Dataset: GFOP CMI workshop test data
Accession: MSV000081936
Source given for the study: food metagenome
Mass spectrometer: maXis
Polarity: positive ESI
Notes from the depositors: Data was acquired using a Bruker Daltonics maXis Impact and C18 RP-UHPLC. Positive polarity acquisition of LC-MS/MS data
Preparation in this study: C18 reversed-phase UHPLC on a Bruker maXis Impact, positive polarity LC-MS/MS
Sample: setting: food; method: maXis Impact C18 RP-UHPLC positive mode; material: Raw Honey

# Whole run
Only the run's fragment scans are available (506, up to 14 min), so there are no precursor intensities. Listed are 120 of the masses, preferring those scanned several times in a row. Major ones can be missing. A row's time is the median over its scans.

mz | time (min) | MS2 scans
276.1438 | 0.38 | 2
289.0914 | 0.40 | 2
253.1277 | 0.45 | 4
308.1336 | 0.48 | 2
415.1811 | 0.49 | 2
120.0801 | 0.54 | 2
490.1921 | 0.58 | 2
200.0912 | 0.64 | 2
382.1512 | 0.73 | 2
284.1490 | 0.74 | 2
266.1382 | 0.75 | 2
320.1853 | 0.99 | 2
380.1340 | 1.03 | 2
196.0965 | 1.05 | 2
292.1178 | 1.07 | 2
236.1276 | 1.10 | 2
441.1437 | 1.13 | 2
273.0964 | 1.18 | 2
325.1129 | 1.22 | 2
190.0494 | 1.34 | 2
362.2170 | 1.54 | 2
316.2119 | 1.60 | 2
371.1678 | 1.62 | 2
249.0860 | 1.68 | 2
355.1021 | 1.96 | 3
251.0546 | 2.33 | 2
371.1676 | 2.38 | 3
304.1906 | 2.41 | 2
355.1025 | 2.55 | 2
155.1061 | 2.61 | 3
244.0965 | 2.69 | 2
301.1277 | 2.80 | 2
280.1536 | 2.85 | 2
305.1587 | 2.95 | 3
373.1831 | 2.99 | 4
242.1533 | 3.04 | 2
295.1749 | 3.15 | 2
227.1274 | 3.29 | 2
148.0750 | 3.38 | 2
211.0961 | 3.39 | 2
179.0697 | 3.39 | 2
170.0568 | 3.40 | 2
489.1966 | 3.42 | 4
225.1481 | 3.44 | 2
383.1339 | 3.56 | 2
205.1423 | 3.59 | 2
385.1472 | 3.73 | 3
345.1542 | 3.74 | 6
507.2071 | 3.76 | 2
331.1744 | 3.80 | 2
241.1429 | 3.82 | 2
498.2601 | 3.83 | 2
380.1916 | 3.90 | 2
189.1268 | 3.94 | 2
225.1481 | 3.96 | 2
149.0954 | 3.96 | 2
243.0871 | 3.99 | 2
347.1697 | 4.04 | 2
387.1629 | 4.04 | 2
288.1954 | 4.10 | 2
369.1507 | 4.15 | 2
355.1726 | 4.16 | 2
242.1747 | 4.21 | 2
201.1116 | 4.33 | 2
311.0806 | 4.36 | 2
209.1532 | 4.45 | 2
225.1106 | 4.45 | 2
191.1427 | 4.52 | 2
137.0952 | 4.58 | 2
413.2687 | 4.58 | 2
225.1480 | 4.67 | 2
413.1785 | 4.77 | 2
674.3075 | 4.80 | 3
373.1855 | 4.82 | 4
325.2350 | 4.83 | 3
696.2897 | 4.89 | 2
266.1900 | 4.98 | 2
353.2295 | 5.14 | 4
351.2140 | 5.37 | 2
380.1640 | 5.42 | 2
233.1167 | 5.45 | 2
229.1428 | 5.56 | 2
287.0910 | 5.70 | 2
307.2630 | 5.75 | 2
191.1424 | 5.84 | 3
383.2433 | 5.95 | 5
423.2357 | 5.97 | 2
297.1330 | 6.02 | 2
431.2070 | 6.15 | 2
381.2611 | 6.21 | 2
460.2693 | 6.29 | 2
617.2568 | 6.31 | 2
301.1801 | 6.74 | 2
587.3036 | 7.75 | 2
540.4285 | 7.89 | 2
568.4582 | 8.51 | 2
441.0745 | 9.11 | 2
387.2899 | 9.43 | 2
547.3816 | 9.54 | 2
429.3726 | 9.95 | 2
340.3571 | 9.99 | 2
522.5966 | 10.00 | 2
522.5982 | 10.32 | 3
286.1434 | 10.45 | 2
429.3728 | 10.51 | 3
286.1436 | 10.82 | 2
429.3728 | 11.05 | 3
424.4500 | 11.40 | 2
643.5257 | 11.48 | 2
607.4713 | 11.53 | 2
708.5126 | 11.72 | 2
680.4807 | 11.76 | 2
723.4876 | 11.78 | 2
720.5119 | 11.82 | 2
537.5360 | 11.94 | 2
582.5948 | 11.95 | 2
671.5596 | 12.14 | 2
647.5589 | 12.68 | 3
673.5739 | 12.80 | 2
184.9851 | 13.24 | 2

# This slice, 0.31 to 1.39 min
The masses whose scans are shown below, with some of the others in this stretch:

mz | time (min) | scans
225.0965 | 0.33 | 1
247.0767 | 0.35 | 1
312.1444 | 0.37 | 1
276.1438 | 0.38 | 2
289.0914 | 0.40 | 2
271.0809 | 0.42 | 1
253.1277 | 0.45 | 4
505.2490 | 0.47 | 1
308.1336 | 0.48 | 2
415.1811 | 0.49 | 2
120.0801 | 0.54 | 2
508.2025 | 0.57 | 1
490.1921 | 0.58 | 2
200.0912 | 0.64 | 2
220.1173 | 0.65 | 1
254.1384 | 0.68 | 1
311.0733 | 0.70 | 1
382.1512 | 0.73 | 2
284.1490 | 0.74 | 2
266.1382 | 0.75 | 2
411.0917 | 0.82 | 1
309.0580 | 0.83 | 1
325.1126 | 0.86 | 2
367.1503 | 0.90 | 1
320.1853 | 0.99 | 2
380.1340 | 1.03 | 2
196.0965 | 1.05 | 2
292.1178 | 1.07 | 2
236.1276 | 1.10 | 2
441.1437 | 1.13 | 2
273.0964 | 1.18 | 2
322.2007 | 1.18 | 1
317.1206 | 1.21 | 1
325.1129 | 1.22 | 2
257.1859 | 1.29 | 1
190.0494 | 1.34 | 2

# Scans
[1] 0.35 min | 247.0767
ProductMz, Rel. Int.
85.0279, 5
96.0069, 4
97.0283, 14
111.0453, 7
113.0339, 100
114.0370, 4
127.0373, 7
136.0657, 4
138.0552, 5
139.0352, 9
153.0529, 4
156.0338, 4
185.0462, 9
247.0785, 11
By mass alone: 138.0552 C7H8NO2+, 97.0283 C5H5O2+.

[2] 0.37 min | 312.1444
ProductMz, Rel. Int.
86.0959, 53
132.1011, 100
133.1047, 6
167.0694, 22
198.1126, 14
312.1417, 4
Tentative composition C15H22NO6+. Class: Carboxylic acids and derivatives.

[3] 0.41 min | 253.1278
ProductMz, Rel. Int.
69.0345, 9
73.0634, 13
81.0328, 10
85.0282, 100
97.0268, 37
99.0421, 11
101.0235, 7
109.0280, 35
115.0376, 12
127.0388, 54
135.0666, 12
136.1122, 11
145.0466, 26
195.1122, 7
Losses from the precursor: C6H12O6 to 73.0634. Likely formula C10H20O7 ([M+H]+, ion C10H21O7+). A better scan would help confirm this.

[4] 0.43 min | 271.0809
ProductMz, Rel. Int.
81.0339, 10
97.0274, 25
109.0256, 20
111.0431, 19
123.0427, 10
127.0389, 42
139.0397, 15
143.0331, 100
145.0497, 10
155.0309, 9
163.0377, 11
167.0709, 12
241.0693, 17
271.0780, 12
Losses from the precursor: CH2O to 241.0693. Tentative composition C12H15O7+.

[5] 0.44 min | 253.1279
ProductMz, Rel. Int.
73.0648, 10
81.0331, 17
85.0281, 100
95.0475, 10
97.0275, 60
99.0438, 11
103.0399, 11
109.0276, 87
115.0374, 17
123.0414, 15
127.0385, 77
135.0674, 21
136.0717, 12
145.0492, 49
Likely formula C10H20O7 ([M+H]+, ion C10H21O7+).

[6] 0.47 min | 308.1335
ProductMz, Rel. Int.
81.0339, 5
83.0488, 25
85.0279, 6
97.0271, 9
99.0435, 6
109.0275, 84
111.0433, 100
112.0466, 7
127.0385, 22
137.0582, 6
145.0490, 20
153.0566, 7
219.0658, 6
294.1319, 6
By mass alone: 85.0279 C4H5O2+, 81.0339 C5H5O+. Formula candidates: C12H22NO8+, score 0.86.

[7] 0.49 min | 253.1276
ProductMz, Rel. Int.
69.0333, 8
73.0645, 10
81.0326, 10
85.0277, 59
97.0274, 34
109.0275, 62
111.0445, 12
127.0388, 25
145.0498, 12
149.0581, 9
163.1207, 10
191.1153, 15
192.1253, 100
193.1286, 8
Tentative composition C10H21O7+.
Ranked candidates for C10H20O7 [M+H]+:
- 2-(3-hydroxybutoxy)-6-(hydroxymethyl)oxane-3,4,5-triol, CC(O)CCOC1OC(CO)C(O)C(O)C1O (0.04)
- 2-(1-ethoxyethoxy)-6-(hydroxymethyl)oxane-3,4,5-triol, CCOC(C)OC1OC(CO)C(O)C(O)C1O (0.04)
- 6-(2-hydroxyethoxymethyl)-2,5-dimethoxyoxane-3,4-diol, COC1OC(COCCO)C(OC)C(O)C1O (0.03)
- other (0.89)

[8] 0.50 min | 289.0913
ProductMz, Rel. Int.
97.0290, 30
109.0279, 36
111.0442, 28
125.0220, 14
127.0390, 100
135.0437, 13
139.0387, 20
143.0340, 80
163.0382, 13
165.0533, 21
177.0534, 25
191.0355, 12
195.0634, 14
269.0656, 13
Losses from the precursor: C6H10O4 to 143.0340, C6H10O5 to 127.0390, C6H12O6 to 109.0279. Tentative composition C12H17O8+. A better scan would help confirm this.

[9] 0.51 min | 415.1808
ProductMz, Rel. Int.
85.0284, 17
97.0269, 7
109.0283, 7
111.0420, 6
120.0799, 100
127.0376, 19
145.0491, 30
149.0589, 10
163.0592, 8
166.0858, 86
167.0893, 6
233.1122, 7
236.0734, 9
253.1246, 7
By mass alone: 120.0799 C8H10N+, 109.0283 C6H5O2+, 85.0284 C4H5O2+.

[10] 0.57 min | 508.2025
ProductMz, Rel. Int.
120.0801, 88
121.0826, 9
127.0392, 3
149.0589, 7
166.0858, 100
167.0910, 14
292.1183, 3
Tentative composition C21H34NO13+. This ion alone may not settle the call.

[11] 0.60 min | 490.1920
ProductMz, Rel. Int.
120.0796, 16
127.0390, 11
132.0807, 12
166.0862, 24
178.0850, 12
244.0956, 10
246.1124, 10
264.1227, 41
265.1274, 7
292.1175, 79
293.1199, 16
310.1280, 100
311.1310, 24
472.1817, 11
The ion is C21H32NO12+. Class: Carboxylic acids and derivatives.

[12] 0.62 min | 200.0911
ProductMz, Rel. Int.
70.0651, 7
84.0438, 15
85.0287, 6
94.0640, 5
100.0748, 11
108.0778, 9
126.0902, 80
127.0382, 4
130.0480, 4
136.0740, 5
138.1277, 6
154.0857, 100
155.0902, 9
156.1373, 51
The ion is C9H14NO4+. Class: Carboxylic acids and derivatives.

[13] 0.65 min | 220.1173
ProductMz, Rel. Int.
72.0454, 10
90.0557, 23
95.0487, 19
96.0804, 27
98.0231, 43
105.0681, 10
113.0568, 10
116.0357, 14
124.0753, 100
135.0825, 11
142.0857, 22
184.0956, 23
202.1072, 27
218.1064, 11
Formula C9H17NO5, ion [M+H]+. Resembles pantothenic acid (CC(C)(CO)C(O)C(=O)NCCC(=O)O) but not peak for peak; possibly an isomer. Class: Organooxygen compounds.

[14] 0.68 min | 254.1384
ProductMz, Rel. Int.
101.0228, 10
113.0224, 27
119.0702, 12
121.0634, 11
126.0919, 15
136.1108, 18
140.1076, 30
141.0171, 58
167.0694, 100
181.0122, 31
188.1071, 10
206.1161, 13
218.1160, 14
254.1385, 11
Losses from the precursor: 2 H2O to 218.1160. Likely formula C13H19NO4 ([M+H]+, ion C13H20NO4+).

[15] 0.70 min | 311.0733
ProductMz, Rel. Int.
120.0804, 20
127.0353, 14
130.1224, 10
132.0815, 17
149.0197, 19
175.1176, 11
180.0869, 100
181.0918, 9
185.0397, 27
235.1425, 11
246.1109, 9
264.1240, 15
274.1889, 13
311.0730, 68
Losses from the precursor: C6H10O5 to 149.0197. By mass alone: 120.0804 C8H10N+.

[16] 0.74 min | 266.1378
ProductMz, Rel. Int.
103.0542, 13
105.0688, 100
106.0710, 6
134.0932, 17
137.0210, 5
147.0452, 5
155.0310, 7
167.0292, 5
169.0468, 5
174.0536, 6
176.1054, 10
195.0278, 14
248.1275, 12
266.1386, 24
Tentative composition C14H20NO4+.

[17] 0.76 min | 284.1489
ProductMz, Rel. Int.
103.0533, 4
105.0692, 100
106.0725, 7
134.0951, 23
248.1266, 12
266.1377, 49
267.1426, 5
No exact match. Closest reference: a known compound, OCC(O)C(O)C(O)CNCCc1ccccc1 ([M+H]+ 256.1543), shifted by +27.9949 (+CO). That gives C14H21NO5 ([M+H]+).

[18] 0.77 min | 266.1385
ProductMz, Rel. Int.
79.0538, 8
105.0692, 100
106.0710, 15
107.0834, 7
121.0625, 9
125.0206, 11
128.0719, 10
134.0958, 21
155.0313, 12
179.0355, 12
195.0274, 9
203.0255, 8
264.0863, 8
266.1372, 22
Comes out with scan 17, and the two masses fit one molecule, C14H21NO5, as [M+H]+ there and [M+H-H2O]+ here. The ion is then C14H20NO4+.

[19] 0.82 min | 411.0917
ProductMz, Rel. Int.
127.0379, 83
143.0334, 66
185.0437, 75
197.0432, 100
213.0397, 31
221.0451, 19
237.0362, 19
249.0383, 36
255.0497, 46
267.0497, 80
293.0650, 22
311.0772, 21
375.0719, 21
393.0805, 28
Losses from the precursor: H2O to 393.0805, C6H10O5 to 249.0383. Tentative composition C18H19O11+.

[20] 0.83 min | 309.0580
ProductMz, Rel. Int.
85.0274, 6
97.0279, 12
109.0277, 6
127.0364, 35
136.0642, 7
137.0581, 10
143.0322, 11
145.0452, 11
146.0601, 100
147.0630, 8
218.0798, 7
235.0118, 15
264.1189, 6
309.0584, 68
By mass alone: 85.0274 C4H5O2+.

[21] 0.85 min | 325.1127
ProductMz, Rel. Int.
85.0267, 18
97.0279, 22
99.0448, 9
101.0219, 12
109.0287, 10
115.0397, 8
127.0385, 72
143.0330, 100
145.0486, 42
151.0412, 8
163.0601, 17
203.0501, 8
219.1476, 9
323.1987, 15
The ion is C12H21O10+.

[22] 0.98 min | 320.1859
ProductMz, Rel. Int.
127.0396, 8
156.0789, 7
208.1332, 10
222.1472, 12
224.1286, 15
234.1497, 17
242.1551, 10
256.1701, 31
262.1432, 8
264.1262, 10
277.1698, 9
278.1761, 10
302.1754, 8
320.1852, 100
Losses from the precursor: H2O to 302.1754, CH2O2 + H2O to 256.1701.

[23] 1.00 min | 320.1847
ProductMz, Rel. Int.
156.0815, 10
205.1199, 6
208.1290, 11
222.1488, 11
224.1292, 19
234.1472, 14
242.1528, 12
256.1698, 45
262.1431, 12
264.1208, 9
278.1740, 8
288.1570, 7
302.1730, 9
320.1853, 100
Losses from the precursor: H2O to 302.1730, CH4O to 288.1570, C2H2O to 278.1740, C4H8 to 264.1208. Tentative composition C18H26NO4+.
Ranked candidates for C18H25NO4 [M+H]+:
- Camporidine B, CCCCCCC1CN(O)C2C=CC(=CC=CC(=O)O)C23OC13 (0.14)
- CC1=CC2(CCCCN3C(C4CC(C)C(=O)O4)CCC32)OC1=O (0.14)
- other (0.72)

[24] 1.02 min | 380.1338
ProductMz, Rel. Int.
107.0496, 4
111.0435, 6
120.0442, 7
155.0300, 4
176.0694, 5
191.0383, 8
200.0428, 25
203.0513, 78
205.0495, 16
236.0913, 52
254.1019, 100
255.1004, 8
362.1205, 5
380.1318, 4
Tentative composition C18H22NO8+.

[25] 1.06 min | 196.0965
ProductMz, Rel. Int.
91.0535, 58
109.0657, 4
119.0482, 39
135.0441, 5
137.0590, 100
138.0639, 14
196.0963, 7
The ion is C10H14NO3+. Class: Phenols.

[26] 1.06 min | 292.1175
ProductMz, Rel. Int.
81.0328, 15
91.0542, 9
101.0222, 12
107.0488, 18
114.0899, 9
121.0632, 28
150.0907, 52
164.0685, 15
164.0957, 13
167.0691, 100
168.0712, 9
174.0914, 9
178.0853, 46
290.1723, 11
The ion is C15H18NO5+.

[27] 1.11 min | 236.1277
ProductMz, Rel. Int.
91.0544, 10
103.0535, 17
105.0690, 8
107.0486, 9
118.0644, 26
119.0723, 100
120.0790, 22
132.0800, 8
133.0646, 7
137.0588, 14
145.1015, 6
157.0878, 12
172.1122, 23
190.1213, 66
Likely formula C13H17NO3 ([M+H]+, ion C13H18NO3+). Class: Carboxylic acids and derivatives.
Ranked candidates for C13H17NO3 [M+H]+:
- CC(=O)C(C)NC(Cc1ccccc1)C(=O)O (in silico) (0.19)
- other (0.81)

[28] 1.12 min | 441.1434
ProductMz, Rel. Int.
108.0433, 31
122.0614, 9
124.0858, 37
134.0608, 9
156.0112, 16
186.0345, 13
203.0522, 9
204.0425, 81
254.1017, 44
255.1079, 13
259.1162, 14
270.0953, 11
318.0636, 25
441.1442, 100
[M+H]+ of C18H24N4O7S, probably Cc1cc(C)nc(NS(=O)(=O)c2ccc(NC3OC(CO)C(O)C(O)C3O)cc2)n1. Class: Benzene and substituted derivatives.
Ranked candidates for C18H24N4O7S [M+H]+:
- Cc1cc(C)nc(NS(=O)(=O)c2ccc(NC3OC(CO)C(O)C(O)C3O)cc2)n1 (0.74)
- other (0.26)

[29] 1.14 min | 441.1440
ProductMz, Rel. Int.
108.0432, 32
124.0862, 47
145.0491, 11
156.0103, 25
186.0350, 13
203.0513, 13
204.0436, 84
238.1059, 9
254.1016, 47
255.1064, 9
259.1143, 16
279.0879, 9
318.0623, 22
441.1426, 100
[M+H]+ of C18H24N4O7S, probably Cc1cc(C)nc(NS(=O)(=O)c2ccc(NC3OC(CO)C(O)C(O)C3O)cc2)n1. Class: Benzene and substituted derivatives.
Ranked candidates for C18H24N4O7S [M+H]+:
- Cc1cc(C)nc(NS(=O)(=O)c2ccc(NC3OC(CO)C(O)C(O)C3O)cc2)n1 (0.75)
- other (0.25)

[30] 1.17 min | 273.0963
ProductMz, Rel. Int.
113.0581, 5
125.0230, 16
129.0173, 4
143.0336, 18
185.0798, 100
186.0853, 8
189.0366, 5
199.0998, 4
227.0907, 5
By mass alone: 125.0230 C6H5O3+. Formula candidates: C13H13N4O3+, score 0.09.

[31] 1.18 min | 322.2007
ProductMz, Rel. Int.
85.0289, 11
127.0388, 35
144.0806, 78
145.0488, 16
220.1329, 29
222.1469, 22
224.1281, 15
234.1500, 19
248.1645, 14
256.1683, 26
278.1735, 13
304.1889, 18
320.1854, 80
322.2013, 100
Formula only (level 4): C18H27NO4, [M+H]+.

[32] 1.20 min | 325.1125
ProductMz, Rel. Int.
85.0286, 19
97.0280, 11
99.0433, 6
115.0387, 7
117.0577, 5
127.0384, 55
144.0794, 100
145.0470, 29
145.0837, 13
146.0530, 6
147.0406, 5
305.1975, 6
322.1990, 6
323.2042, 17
The ion is C12H21O10+. A better scan would help confirm this.

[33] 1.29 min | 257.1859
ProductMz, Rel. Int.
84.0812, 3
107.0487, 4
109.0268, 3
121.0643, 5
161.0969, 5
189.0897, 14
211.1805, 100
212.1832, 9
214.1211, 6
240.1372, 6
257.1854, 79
Losses from the precursor: CH2O2 to 211.1805. Formula candidates: C13H25N2O3+, score 0.76. If right, neutral C13H24N2O3, [M+H]+.

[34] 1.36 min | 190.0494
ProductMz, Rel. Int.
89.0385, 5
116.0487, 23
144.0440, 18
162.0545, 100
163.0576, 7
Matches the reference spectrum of Kynurenic acid. Formula C10H7NO3, ion [M+H]+, structure O=C(O)c1cc(=O)c2ccccc2[nH]1. The spectrum does not separate it from 1-oxo-1,2-dihydroisoquinoline-3-carboxylic acid (O=C(O)c1cc2ccccc2c(=O)[nH]1). Class: Organoheterocyclic compounds / Quinolines and derivatives.

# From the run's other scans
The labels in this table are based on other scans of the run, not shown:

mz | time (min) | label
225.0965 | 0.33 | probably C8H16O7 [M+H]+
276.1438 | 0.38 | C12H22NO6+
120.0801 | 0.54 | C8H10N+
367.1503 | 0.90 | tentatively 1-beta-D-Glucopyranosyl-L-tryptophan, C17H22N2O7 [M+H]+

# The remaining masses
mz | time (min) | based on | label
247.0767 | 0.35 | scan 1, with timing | probably [M+Na]+ of the molecule that gives 225.0965 (C8H16O7)
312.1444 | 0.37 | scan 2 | tentatively C15H22NO6+
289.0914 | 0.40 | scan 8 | tentatively C12H17O8+
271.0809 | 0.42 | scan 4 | tentatively C12H15O7+
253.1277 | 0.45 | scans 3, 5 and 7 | probably C10H20O7 [M+H]+
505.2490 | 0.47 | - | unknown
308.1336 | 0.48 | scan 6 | unknown
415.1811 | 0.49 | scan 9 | unknown
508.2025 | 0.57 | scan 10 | tentatively C21H34NO13+
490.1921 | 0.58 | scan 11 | C21H32NO12+
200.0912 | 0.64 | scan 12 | C9H14NO4+
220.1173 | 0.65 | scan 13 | tentatively pantothenic acid or an isomer, C9H17NO5 [M+H]+
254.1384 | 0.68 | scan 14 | probably C13H19NO4 [M+H]+
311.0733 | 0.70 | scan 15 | unknown
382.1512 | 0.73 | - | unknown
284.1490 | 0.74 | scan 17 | probably C14H21NO5 [M+H]+
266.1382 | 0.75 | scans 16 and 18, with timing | probably [M+H-H2O]+ of the molecule that gives 284.1490 (C14H21NO5)
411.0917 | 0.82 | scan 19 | tentatively C18H19O11+
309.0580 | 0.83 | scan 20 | unknown
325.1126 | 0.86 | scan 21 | C12H21O10+
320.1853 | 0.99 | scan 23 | tentatively C18H26NO4+
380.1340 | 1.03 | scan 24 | tentatively C18H22NO8+
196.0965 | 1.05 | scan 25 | C10H14NO3+
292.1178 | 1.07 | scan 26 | C15H18NO5+
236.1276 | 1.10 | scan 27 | probably C13H17NO3 [M+H]+
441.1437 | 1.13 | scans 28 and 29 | likely Cc1cc(C)nc(NS(=O)(=O)c2ccc(NC3OC(CO)C(O)C(O)C3O)cc2)n1, C18H24N4O7S [M+H]+
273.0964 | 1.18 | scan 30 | unknown
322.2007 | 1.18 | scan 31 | probably C18H27NO4 [M+H]+
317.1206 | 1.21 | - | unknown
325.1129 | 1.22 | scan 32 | probably C12H21O10+
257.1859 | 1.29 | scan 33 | unknown
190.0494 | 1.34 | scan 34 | putatively Kynurenic acid or an isomer, C10H7NO3 [M+H]+

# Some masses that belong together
- At 0.33 min, 2 masses probably come from one molecule, C8H16O7: 225.0965 [M+H]+ and 247.0767 [M+Na]+.
- At 0.74 min, 2 masses probably come from one molecule, C14H21NO5: 284.1490 [M+H]+ and 266.1382 [M+H-H2O]+.